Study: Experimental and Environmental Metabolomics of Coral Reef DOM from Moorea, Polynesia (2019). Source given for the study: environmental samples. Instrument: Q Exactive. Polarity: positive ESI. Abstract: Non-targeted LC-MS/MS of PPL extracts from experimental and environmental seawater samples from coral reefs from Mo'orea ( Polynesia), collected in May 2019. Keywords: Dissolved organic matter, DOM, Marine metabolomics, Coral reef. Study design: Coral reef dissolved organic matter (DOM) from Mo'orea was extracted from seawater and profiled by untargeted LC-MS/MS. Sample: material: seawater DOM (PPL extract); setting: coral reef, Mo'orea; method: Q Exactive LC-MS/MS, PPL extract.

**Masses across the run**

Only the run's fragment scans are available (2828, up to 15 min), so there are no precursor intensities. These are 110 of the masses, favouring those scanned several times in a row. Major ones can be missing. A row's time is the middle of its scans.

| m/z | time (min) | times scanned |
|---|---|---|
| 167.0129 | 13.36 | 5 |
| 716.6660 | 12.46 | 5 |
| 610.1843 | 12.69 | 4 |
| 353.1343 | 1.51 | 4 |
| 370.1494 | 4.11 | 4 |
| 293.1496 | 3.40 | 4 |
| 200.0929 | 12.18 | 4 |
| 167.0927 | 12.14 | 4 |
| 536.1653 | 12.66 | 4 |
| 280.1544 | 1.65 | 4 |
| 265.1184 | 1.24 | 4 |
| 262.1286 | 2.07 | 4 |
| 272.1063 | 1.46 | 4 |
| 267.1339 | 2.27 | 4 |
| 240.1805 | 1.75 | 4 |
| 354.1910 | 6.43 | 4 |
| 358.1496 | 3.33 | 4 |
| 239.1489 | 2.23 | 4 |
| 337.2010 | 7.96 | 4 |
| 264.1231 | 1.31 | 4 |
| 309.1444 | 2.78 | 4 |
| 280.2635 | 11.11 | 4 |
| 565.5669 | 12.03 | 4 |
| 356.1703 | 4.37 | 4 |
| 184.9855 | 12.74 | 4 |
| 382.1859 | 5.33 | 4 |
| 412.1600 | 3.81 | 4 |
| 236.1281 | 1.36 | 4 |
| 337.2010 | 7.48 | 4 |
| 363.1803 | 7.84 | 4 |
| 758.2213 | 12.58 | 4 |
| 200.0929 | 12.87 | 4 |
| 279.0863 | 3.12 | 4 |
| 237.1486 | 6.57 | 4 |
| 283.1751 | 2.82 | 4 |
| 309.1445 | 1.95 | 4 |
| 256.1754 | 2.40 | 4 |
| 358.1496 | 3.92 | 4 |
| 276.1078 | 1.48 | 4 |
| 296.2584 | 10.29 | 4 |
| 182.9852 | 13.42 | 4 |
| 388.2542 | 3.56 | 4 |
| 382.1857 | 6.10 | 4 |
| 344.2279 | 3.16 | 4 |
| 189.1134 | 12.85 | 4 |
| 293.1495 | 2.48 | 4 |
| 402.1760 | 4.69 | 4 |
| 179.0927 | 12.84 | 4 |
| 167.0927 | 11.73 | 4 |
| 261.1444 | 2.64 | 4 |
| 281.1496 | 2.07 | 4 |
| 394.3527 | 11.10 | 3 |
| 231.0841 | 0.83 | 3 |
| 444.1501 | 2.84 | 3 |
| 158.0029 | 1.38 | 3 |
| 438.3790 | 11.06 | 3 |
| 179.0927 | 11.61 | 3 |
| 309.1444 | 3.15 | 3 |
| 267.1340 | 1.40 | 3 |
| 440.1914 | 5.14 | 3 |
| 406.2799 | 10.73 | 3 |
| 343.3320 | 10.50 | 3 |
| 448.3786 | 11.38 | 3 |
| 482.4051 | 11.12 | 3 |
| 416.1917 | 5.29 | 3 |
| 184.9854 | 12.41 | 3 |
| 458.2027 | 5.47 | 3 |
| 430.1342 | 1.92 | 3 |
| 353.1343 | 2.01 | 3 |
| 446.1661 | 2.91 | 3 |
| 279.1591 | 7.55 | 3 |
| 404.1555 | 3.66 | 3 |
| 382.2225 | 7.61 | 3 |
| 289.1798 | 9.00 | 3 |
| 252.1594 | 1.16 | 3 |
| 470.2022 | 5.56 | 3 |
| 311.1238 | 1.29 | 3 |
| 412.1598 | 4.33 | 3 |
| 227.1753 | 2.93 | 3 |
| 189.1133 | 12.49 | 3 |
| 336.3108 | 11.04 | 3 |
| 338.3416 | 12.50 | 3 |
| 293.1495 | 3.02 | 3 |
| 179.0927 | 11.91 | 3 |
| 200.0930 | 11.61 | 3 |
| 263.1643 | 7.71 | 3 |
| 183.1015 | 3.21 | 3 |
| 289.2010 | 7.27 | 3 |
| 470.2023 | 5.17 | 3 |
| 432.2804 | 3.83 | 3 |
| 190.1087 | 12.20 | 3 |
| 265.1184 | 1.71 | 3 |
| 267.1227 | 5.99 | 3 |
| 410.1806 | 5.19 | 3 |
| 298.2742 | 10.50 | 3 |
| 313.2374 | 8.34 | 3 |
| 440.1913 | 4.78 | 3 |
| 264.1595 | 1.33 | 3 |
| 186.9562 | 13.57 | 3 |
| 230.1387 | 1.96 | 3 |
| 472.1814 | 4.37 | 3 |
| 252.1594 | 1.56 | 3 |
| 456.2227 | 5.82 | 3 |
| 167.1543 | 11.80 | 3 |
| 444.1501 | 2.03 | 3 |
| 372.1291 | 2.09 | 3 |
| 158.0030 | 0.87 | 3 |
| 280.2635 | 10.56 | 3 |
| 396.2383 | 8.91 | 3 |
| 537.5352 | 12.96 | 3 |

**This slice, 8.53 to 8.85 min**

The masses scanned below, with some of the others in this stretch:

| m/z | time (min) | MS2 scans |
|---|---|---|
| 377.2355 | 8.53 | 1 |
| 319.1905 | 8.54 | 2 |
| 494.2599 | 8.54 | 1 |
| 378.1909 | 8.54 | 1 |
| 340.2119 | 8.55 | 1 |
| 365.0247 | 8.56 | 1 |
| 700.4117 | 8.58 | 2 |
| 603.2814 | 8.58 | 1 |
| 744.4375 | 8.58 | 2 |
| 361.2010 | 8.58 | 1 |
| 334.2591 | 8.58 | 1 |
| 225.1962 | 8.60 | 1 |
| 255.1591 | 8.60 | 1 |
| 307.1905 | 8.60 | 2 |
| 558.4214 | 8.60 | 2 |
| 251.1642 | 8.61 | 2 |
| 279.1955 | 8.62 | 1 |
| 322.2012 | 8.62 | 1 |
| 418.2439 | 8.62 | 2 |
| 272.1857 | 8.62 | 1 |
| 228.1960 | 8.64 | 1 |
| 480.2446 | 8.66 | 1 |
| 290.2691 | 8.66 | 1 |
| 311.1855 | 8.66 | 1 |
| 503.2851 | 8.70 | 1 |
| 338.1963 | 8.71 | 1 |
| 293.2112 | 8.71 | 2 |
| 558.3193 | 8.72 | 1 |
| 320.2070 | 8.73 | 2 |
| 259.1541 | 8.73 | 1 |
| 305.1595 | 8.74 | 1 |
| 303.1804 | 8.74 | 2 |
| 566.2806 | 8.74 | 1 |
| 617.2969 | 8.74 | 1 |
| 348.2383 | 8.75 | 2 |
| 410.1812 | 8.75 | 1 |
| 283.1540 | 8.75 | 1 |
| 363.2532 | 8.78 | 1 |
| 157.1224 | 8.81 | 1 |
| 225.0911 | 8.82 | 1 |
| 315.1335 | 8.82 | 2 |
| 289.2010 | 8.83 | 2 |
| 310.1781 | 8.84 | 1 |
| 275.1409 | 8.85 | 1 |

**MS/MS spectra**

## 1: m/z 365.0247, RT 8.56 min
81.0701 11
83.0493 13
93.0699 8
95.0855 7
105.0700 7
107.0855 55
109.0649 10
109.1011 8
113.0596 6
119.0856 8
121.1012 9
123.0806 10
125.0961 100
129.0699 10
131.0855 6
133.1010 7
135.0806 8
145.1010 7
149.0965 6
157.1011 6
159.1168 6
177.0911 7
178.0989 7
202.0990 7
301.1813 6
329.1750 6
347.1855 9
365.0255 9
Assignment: Tentative formulas, best first: C17H14ClO5S+ 0.10. Low-mass fragments fit 159.1168 C12H15+, 157.1011 C12H13+, 149.0965 C10H13O+, 145.1010 C11H13+, 135.0806 C9H11O+, 133.1010 C10H13+, 131.0855 C10H11+, 129.0699 C10H9+, 125.0961 C8H13O+, 123.0806 C8H11O+, 121.1012 C9H13+, 119.0856 C9H11+, 113.0596 C6H9O2+, 109.1011 C8H13+, 109.0649 C7H9O+, 107.0855 C8H11+, 105.0700 C8H9+, 95.0855 C7H11+, 93.0699 C7H9+, 83.0493 C5H7O+, 81.0701 C6H9+.

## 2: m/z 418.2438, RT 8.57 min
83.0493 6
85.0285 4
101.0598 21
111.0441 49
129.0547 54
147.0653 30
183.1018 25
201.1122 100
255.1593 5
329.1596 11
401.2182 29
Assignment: Composition C20H36NO8+; not identified further.
Peaks: 401.2182 C20H33O8+ loss of NH3; 329.1596 C16H25O7+ loss of C4H11NO; 255.1593 C14H23O4+; 201.1122 C10H17O4+; 183.1018 C10H15O3+; 147.0653 C6H11O4+; 129.0547 C6H9O3+; 111.0441 C6H7O2+; 101.0598 C5H9O2+; 85.0285 C4H5O2+; 83.0493 C5H7O+

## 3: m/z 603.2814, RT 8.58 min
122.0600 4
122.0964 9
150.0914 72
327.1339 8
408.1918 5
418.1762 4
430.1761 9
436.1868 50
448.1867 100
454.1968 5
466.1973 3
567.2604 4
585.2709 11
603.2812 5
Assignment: C33H39N4O7+; most likely C33H38N4O7 as [M+H]+. No structure assigned. Likely class: Tetrapyrroles and derivatives.
Candidates for C33H38N4O7 [M+H]+, with the chance of each: 0.15 CCc1c(Cc2[nH]c3c(c2C)C(=O)CC3=C2N=C(C=C3NC(=O)C(C(O)CO)=C3C)C(C)C2CCC(=O)O)[nH]c(C=O)c1C (in silico); 0.85 not listed
Peaks: 603.2812 C33H39N4O7+ (precursor); 585.2709 C33H37N4O6+ loss of H2O; 454.1968 C24H28N3O6+; 448.1867 C25H26N3O5+; 436.1868 C24H26N3O5+; 430.1761 C25H24N3O4+; 418.1762 C24H24N3O4+; 408.1918 C23H26N3O4+; 327.1339 C18H19N2O4+; 150.0914 C9H12NO+; 122.0964 C8H12N+; 122.0600 C7H8NO+

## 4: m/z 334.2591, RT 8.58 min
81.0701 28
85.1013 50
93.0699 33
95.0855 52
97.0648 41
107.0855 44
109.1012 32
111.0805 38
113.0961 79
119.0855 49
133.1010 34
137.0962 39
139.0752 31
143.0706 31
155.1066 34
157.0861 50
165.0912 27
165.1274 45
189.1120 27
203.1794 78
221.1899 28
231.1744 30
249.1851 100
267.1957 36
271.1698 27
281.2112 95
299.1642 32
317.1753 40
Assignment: C17H36NO5+; most likely C17H32O5 as [M+NH4]+. No structure assigned.
Peaks: 281.2112 C17H29O3+ loss of 2 H2O + NH3; 267.1957 C16H27O3+; 249.1851 C16H25O2+; 231.1744 C16H23O+; 221.1899 C15H25O+; 203.1794 C15H23+; 189.1120 C9H17O4+; 165.1274 C11H17O+; 165.0912 C10H13O2+; 157.0861 C8H13O3+; 155.1066 C9H15O2+; 143.0706 C7H11O3+; 139.0752 C8H11O2+; 137.0962 C9H13O+; 133.1010 C10H13+; 119.0855 C9H11+; 113.0961 C7H13O+; 111.0805 C7H11O+; 109.1012 C8H13+; 107.0855 C8H11+; 97.0648 C6H9O+; 95.0855 C7H11+; 93.0699 C7H9+; 85.1013 C6H13+; 81.0701 C6H9+

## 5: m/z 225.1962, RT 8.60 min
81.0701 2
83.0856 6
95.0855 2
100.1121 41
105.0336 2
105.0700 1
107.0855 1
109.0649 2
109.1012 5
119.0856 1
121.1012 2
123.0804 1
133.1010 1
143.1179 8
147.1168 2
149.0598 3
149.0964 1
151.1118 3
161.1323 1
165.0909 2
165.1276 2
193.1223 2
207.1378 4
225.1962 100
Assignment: [M+H]+ of C13H24N2O, probably Dicyclohexylurea, O=C(NC1CCCCC1)NC1CCCCC1. Likely class: Organic carbonic acids and derivatives.
Candidates for C13H24N2O [M+H]+, with the chance of each: 0.71 Dicyclohexylurea, O=C(NC1CCCCC1)NC1CCCCC1; 0.29 not listed
Peaks: 225.1962 C13H25N2O+ (precursor); 165.1276 C11H17O+ loss of C2H8N2; 151.1118 C10H15O+ loss of C3H10N2; 147.1168 C11H15+; 143.1179 C7H15N2O+ (piece *NC(=O)NC1CCCCC1); 121.1012 C9H13+; 109.1012 C8H13+; 105.0336 C7H5O+; 100.1121 C6H14N+ (piece *NC1CCCCC1); 95.0855 C7H11+; 83.0856 C6H11+ (piece *C1CCCCC1); 81.0701 C6H9+

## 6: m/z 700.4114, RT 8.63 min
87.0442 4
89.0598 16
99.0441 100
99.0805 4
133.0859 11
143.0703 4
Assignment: C32H62NO15+; most likely C32H58O15 as [M+NH4]+. No structure assigned. Likely class: Carboxylic acids and derivatives.
Peaks: 133.0859 C6H13O3+; 99.0441 C5H7O2+; 89.0598 C4H9O2+

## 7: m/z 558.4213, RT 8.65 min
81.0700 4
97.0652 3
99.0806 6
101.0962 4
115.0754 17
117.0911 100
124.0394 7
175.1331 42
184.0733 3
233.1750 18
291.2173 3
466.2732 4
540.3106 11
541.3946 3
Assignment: [M+NH4]+ of C27H56O10; best candidate, uncertain: PPG (9), CC(O)COC(C)COC(C)COC(C)COC(C)COC(C)COC(C)COC(C)COC(C)CO.
Candidates for C27H56O10 [M+NH4]+, with the chance of each: 0.65 PPG (9), CC(O)COC(C)COC(C)COC(C)COC(C)COC(C)COC(C)COC(C)COC(C)CO; 0.35 not listed
Peaks: 233.1750 C12H25O4+; 175.1331 C9H19O3+; 117.0911 C6H13O2+; 115.0754 C6H11O2+; 101.0962 C6H13O+; 99.0806 C6H11O+; 81.0700 C6H9+

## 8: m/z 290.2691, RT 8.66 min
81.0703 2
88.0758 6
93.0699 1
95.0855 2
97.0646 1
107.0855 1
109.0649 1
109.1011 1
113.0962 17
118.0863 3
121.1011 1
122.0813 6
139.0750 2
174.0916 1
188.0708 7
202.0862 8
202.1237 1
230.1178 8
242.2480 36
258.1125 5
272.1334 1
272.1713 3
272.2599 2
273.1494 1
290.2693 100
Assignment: C16H36NO3+; most likely C16H35NO3 as [M+H]+. No structure assigned.
Candidates for C16H32O3 [M+NH4]+, with the chance of each: 0.10 16-hydroxypalmitic acid, O=C(O)CCCCCCCCCCCCCCCO; 0.90 not listed
Peaks: 290.2693 C16H36NO3+ (precursor); 242.2480 C15H32NO+ loss of CH4O2; 122.0813 C4H12NO3+; 118.0863 C5H12NO2+; 113.0962 C7H13O+; 95.0855 C7H11+; 88.0758 C4H10NO+; 81.0703 C6H9+

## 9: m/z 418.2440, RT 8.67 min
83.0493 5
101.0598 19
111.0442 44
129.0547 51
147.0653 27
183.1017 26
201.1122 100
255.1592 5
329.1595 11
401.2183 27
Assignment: Composition C20H36NO8+; not identified further.
Peaks: 401.2183 C20H33O8+ loss of NH3; 329.1595 C16H25O7+ loss of C4H11NO; 255.1592 C14H23O4+; 201.1122 C10H17O4+; 183.1017 C10H15O3+; 147.0653 C6H11O4+; 129.0547 C6H9O3+; 111.0442 C6H7O2+; 101.0598 C5H9O2+; 83.0493 C5H7O+

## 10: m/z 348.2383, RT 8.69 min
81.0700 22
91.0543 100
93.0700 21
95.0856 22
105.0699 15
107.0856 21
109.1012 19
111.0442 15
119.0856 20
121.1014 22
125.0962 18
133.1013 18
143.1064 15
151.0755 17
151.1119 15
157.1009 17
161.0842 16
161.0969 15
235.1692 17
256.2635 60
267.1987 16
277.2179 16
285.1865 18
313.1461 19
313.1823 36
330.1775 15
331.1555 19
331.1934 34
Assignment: Composition C17H34NO6+; not identified further. A better scan would help confirm this.
Peaks: 235.1692 C15H23O2+; 161.0969 C11H13O+; 161.0842 C10H11NO+•; 157.1009 C12H13+; 151.1119 C10H15O+; 151.0755 C9H11O2+; 143.1064 C8H15O2+; 133.1013 C10H13+; 125.0962 C8H13O+; 121.1014 C9H13+; 119.0856 C9H11+; 111.0442 C6H7O2+; 109.1012 C8H13+; 107.0856 C8H11+; 105.0699 C8H9+; 95.0856 C7H11+; 93.0700 C7H9+; 91.0543 C7H7+; 81.0700 C6H9+

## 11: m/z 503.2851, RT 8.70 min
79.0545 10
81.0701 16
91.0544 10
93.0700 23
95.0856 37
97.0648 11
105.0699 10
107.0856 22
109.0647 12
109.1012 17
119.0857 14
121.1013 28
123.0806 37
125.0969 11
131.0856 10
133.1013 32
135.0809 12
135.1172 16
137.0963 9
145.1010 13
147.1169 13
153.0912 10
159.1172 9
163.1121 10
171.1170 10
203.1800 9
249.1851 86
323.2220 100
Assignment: C25H43O10+; most likely C25H42O10 as [M+H]+. No structure assigned.
Peaks: 323.2220 C19H31O4+; 249.1851 C16H25O2+; 203.1800 C15H23+; 171.1170 C13H15+; 163.1121 C11H15O+; 159.1172 C12H15+; 153.0912 C9H13O2+; 147.1169 C11H15+; 145.1010 C11H13+; 137.0963 C9H13O+; 135.1172 C10H15+; 135.0809 C9H11O+; 133.1013 C10H13+; 131.0856 C10H11+; 125.0969 C8H13O+; 123.0806 C8H11O+; 121.1013 C9H13+; 119.0857 C9H11+; 109.1012 C8H13+; 109.0647 C7H9O+; 107.0856 C8H11+; 105.0699 C8H9+; 97.0648 C6H9O+; 95.0856 C7H11+; 93.0700 C7H9+; 91.0544 C7H7+; 81.0701 C6H9+; 79.0545 C6H7+

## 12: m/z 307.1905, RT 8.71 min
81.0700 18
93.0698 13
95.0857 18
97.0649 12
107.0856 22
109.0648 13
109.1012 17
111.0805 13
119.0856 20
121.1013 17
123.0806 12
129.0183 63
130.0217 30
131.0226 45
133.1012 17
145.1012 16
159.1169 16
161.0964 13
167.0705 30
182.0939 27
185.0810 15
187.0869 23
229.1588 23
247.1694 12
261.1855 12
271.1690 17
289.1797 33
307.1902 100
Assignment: Composition C18H27O4+; not identified further.
Peaks: 307.1902 C18H27O4+ (precursor); 289.1797 C18H25O3+ loss of H2O; 271.1690 C18H23O2+ loss of 2 H2O; 261.1855 C17H25O2+ loss of CH2O2; 247.1694 C16H23O2+ loss of C2H4O2; 229.1588 C16H21O+ loss of C2H6O3; 185.0810 C9H13O4+; 182.0939 C10H14O3+•; 167.0705 C9H11O3+; 161.0964 C11H13O+; 159.1169 C12H15+; 145.1012 C11H13+; 133.1012 C10H13+; 129.0183 C5H5O4+; 123.0806 C8H11O+; 121.1013 C9H13+; 119.0856 C9H11+; 111.0805 C7H11O+; 109.1012 C8H13+; 109.0648 C7H9O+; 107.0856 C8H11+; 97.0649 C6H9O+; 95.0857 C7H11+; 93.0698 C7H9+; 81.0700 C6H9+

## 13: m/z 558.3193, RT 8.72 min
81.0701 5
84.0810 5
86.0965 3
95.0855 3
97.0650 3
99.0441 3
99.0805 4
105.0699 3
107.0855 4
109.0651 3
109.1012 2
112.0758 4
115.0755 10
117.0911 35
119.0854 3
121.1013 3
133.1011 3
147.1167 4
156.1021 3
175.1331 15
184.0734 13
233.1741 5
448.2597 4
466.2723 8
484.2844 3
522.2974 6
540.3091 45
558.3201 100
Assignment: Tentative formulas, best first: C28H49NO8P+ 0.76; C33H45NNaO5+ 0.20. The first would be C28H48NO8P as [M+H]+. Assuming C28H49NO8P+: peaks explained: 540.3091 C28H47NO7P+, 522.2974 C28H45NO6P+, 466.2723 C25H41NO5P+, 233.1741 C12H25O4+, 184.0734 C5H15NO4P+, 175.1331 C9H19O3+, 156.1021 C8H14NO2+, 147.1167 C11H15+, 133.1011 C10H13+, 121.1013 C9H13+, 119.0854 C9H11+, 117.0911 C6H13O2+, 115.0755 C6H11O2+, 112.0758 C6H10NO+, 109.1012 C8H13+, 109.0651 C7H9O+, 107.0855 C8H11+, 105.0699 C8H9+, 99.0805 C6H11O+, 99.0441 C5H7O2+, 97.0650 C6H9O+, 95.0855 C7H11+, 86.0965 C5H12N+, 84.0810 C5H10N+, 81.0701 C6H9+. Precursor loses H2O to 540.3091, 2 H2O to 522.2974.

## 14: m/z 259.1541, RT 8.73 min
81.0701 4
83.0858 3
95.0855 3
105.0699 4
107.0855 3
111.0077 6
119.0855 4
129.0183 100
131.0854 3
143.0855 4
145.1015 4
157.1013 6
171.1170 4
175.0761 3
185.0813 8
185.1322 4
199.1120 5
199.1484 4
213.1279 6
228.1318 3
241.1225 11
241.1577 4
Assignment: C13H23O5+; most likely C13H22O5 as [M+H]+. No structure assigned.
Candidates for C13H22O5 [M+H]+, with the chance of each: 0.06 dibutyl 2-acetylpropanedioate, CCCCOC(=O)C(C(C)=O)C(=O)OCCCC; 0.04 dibutyl 3-oxopentanedioate, CCCCOC(=O)CC(=O)CC(=O)OCCCC; 0.90 not listed
Peaks: 185.0813 C9H13O4+ loss of C4H10O; 157.1013 C12H13+; 145.1015 C11H13+; 143.0855 C11H11+; 129.0183 C5H5O4+; 111.0077 C5H3O3+

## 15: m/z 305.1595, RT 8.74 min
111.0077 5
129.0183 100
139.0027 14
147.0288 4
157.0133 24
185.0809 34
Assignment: [M+H]+ of C14H24O7; a weak lead is 5-butoxy-3-butoxycarbonyl-3-hydroxy-5-oxopentanoic acid, CCCCOC(=O)CC(O)(CC(=O)O)C(=O)OCCCC or something close to it. Likely class: Carboxylic acids and derivatives.
Candidates for C14H24O7 [M+H]+, with the chance of each: 0.31 5-butoxy-3-butoxycarbonyl-3-hydroxy-5-oxopentanoic acid, CCCCOC(=O)CC(O)(CC(=O)O)C(=O)OCCCC; 0.22 1,3-Dibutyl citrate, CCCCOC(=O)CC(O)(CC(=O)OCCCC)C(=O)O; 0.03 CCCCOC(=O)CC(O)(CC(=O)OCC)C(=O)OCC; 0.44 not listed
Peaks: 185.0809 C9H13O4+; 157.0133 C6H5O5+; 129.0183 C5H5O4+; 111.0077 C5H3O3+

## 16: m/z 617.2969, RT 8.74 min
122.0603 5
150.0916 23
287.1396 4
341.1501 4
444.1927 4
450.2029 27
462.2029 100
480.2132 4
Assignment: C34H41N4O7+; most likely C34H40N4O7 as [M+H]+. No structure assigned.
Peaks: 480.2132 C26H30N3O6+; 462.2029 C26H28N3O5+; 450.2029 C25H28N3O5+; 150.0916 C9H12NO+; 122.0603 C7H8NO+

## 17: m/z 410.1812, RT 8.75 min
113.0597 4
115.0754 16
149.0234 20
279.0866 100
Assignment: C20H28NO8+; most likely C20H24O8 as [M+NH4]+. No structure assigned.
Peaks: 279.0866 C14H15O6+; 149.0234 C8H5O3+; 115.0754 C6H11O2+; 113.0597 C6H9O2+

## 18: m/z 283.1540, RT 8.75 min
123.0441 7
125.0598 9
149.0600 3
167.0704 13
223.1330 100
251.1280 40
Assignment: C15H23O5+; most likely C15H22O5 as [M+H]+. No structure assigned.
Peaks: 251.1280 C14H19O4+ loss of CH4O; 223.1330 C13H19O3+ loss of C2H4O2; 167.0704 C9H11O3+; 125.0598 C7H9O2+; 123.0441 C7H7O2+

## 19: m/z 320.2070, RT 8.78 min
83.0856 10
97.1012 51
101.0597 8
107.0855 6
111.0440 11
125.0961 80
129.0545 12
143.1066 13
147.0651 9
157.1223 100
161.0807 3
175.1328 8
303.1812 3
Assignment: Composition C15H30NO6+; not identified further. Likely class: Fatty Acyls.
Peaks: 175.1328 C9H19O3+; 157.1223 C9H17O2+; 147.0651 C6H11O4+; 143.1066 C8H15O2+; 129.0545 C6H9O3+; 125.0961 C8H13O+; 111.0440 C6H7O2+; 107.0855 C8H11+; 101.0597 C5H9O2+; 97.1012 C7H13+; 83.0856 C6H11+

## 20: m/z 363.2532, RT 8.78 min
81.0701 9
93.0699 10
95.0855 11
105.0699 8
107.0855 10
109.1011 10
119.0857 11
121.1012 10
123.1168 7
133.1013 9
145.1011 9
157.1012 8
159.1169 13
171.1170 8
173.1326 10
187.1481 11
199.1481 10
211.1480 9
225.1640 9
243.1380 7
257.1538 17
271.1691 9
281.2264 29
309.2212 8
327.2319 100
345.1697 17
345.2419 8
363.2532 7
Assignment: Level 3: related to the [M+H-H2O]+ ion of aphidicolin, CC1(CO)C(O)CCC2(C)C1CCC1CC3CC12CCC3(O)CO, with +C2H2O (+42.0106 Da). Ion formula C22H35O4+. Treat the relationship as a lead only.
Peaks: 363.2532 C22H35O4+ (precursor); 345.2419 C22H33O3+ loss of H2O; 327.2319 C22H31O2+ loss of 2 H2O; 309.2212 C22H29O+ loss of 3 H2O; 199.1481 C15H19+; 187.1481 C14H19+; 173.1326 C13H17+; 171.1170 C13H15+; 159.1169 C12H15+; 157.1012 C12H13+; 145.1011 C11H13+; 133.1013 C10H13+; 123.1168 C9H15+; 121.1012 C9H13+; 119.0857 C9H11+; 109.1011 C8H13+; 107.0855 C8H11+; 105.0699 C8H9+; 95.0855 C7H11+; 93.0699 C7H9+; 81.0701 C6H9+

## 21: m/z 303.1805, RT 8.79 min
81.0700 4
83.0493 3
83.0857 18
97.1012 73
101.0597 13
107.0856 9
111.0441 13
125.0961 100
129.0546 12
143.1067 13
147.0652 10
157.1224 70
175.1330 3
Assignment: C15H27O6+; most likely C15H26O6 as [M+H]+. No structure assigned.
Peaks: 157.1224 C9H17O2+; 147.0652 C6H11O4+; 143.1067 C8H15O2+; 129.0546 C6H9O3+; 125.0961 C8H13O+; 111.0441 C6H7O2+; 107.0856 C8H11+; 101.0597 C5H9O2+; 97.1012 C7H13+; 83.0857 C6H11+

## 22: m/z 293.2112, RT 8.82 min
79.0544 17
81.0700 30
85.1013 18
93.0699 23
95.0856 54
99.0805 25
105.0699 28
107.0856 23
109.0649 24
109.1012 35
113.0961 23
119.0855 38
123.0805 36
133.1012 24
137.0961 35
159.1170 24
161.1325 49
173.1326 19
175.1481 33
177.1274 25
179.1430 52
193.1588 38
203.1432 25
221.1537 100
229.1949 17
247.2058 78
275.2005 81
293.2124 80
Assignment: Composition C18H29O3+; not identified further.
Peaks: 293.2124 C18H29O3+ (precursor); 275.2005 C18H27O2+ loss of H2O; 247.2058 C17H27O+ loss of CH2O2; 229.1949 C17H25+ loss of CH2O2 + H2O; 221.1537 C14H21O2+ loss of C4H8O; 203.1432 C14H19O+ loss of C4H10O2; 193.1588 C13H21O+; 179.1430 C12H19O+; 177.1274 C12H17O+; 175.1481 C13H19+; 173.1326 C13H17+; 161.1325 C12H17+; 159.1170 C12H15+; 137.0961 C9H13O+; 133.1012 C10H13+; 123.0805 C8H11O+; 119.0855 C9H11+; 113.0961 C7H13O+; 109.1012 C8H13+; 109.0649 C7H9O+; 107.0856 C8H11+; 105.0699 C8H9+; 99.0805 C6H11O+; 95.0856 C7H11+; 93.0699 C7H9+; 85.1013 C6H13+; 81.0700 C6H9+; 79.0544 C6H7+

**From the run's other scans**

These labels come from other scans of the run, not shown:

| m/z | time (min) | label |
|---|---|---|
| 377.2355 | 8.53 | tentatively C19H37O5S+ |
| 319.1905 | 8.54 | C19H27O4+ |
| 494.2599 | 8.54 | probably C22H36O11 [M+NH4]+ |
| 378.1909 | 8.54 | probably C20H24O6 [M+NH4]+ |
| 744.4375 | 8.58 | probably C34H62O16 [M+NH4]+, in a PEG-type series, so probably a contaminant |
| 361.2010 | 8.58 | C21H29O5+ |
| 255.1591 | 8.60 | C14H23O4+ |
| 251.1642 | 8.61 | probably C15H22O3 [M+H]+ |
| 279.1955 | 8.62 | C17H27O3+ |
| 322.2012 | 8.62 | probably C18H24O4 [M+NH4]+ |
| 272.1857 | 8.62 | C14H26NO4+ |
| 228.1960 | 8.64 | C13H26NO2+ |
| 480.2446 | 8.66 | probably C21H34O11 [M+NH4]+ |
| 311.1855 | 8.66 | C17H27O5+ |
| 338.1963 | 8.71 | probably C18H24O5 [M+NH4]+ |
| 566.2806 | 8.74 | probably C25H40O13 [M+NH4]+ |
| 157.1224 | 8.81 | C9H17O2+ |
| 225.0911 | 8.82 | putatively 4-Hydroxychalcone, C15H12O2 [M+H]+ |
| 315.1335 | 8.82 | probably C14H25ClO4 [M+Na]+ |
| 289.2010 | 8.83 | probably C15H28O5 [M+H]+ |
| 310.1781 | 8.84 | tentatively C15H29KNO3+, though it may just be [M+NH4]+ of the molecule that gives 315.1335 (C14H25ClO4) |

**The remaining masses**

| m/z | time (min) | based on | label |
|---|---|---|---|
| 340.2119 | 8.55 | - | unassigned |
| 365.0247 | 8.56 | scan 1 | unassigned |
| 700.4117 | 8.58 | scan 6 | probably C32H58O15 [M+NH4]+, in a PEG-type series, so probably a contaminant |
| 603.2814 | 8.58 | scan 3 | probably C33H38N4O7 [M+H]+ |
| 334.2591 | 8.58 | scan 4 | probably C17H32O5 [M+NH4]+ |
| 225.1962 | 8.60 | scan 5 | likely Dicyclohexylurea, C13H24N2O [M+H]+, usually a lab contaminant |
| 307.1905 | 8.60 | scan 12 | C18H27O4+ |
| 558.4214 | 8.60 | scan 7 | tentatively PPG (9), C27H56O10 [M+NH4]+, usually a lab contaminant |
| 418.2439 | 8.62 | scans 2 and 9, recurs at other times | C20H36NO8+ (perhaps background, or a peak's tail) |
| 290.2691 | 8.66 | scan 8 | probably C16H35NO3 [M+H]+ |
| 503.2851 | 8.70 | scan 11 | probably C25H42O10 [M+H]+ |
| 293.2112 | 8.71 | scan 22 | C18H29O3+ |
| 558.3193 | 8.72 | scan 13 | unassigned |
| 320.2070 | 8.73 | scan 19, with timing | probably [M+NH4]+ of the molecule that gives 303.1804 (C15H26O6) |
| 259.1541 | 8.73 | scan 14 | probably C13H22O5 [M+H]+ |
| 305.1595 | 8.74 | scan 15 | tentatively 5-butoxy-3-butoxycarbonyl-3-hydroxy-5-oxopentanoic acid or an isomer, C14H24O7 [M+H]+ |
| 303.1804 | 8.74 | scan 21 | probably C15H26O6 [M+H]+ |
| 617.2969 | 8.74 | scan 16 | probably C34H40N4O7 [M+H]+ |
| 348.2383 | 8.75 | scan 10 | probably C17H34NO6+ |
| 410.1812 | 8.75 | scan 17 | probably C20H24O8 [M+NH4]+ |
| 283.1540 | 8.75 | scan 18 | probably C15H22O5 [M+H]+ |
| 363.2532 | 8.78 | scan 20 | C22H35O4+ |
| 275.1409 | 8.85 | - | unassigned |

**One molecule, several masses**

- At 8.74 min, 2 masses probably come from one molecule, C15H26O6: 303.1804 [M+H]+ and 320.2070 [M+NH4]+.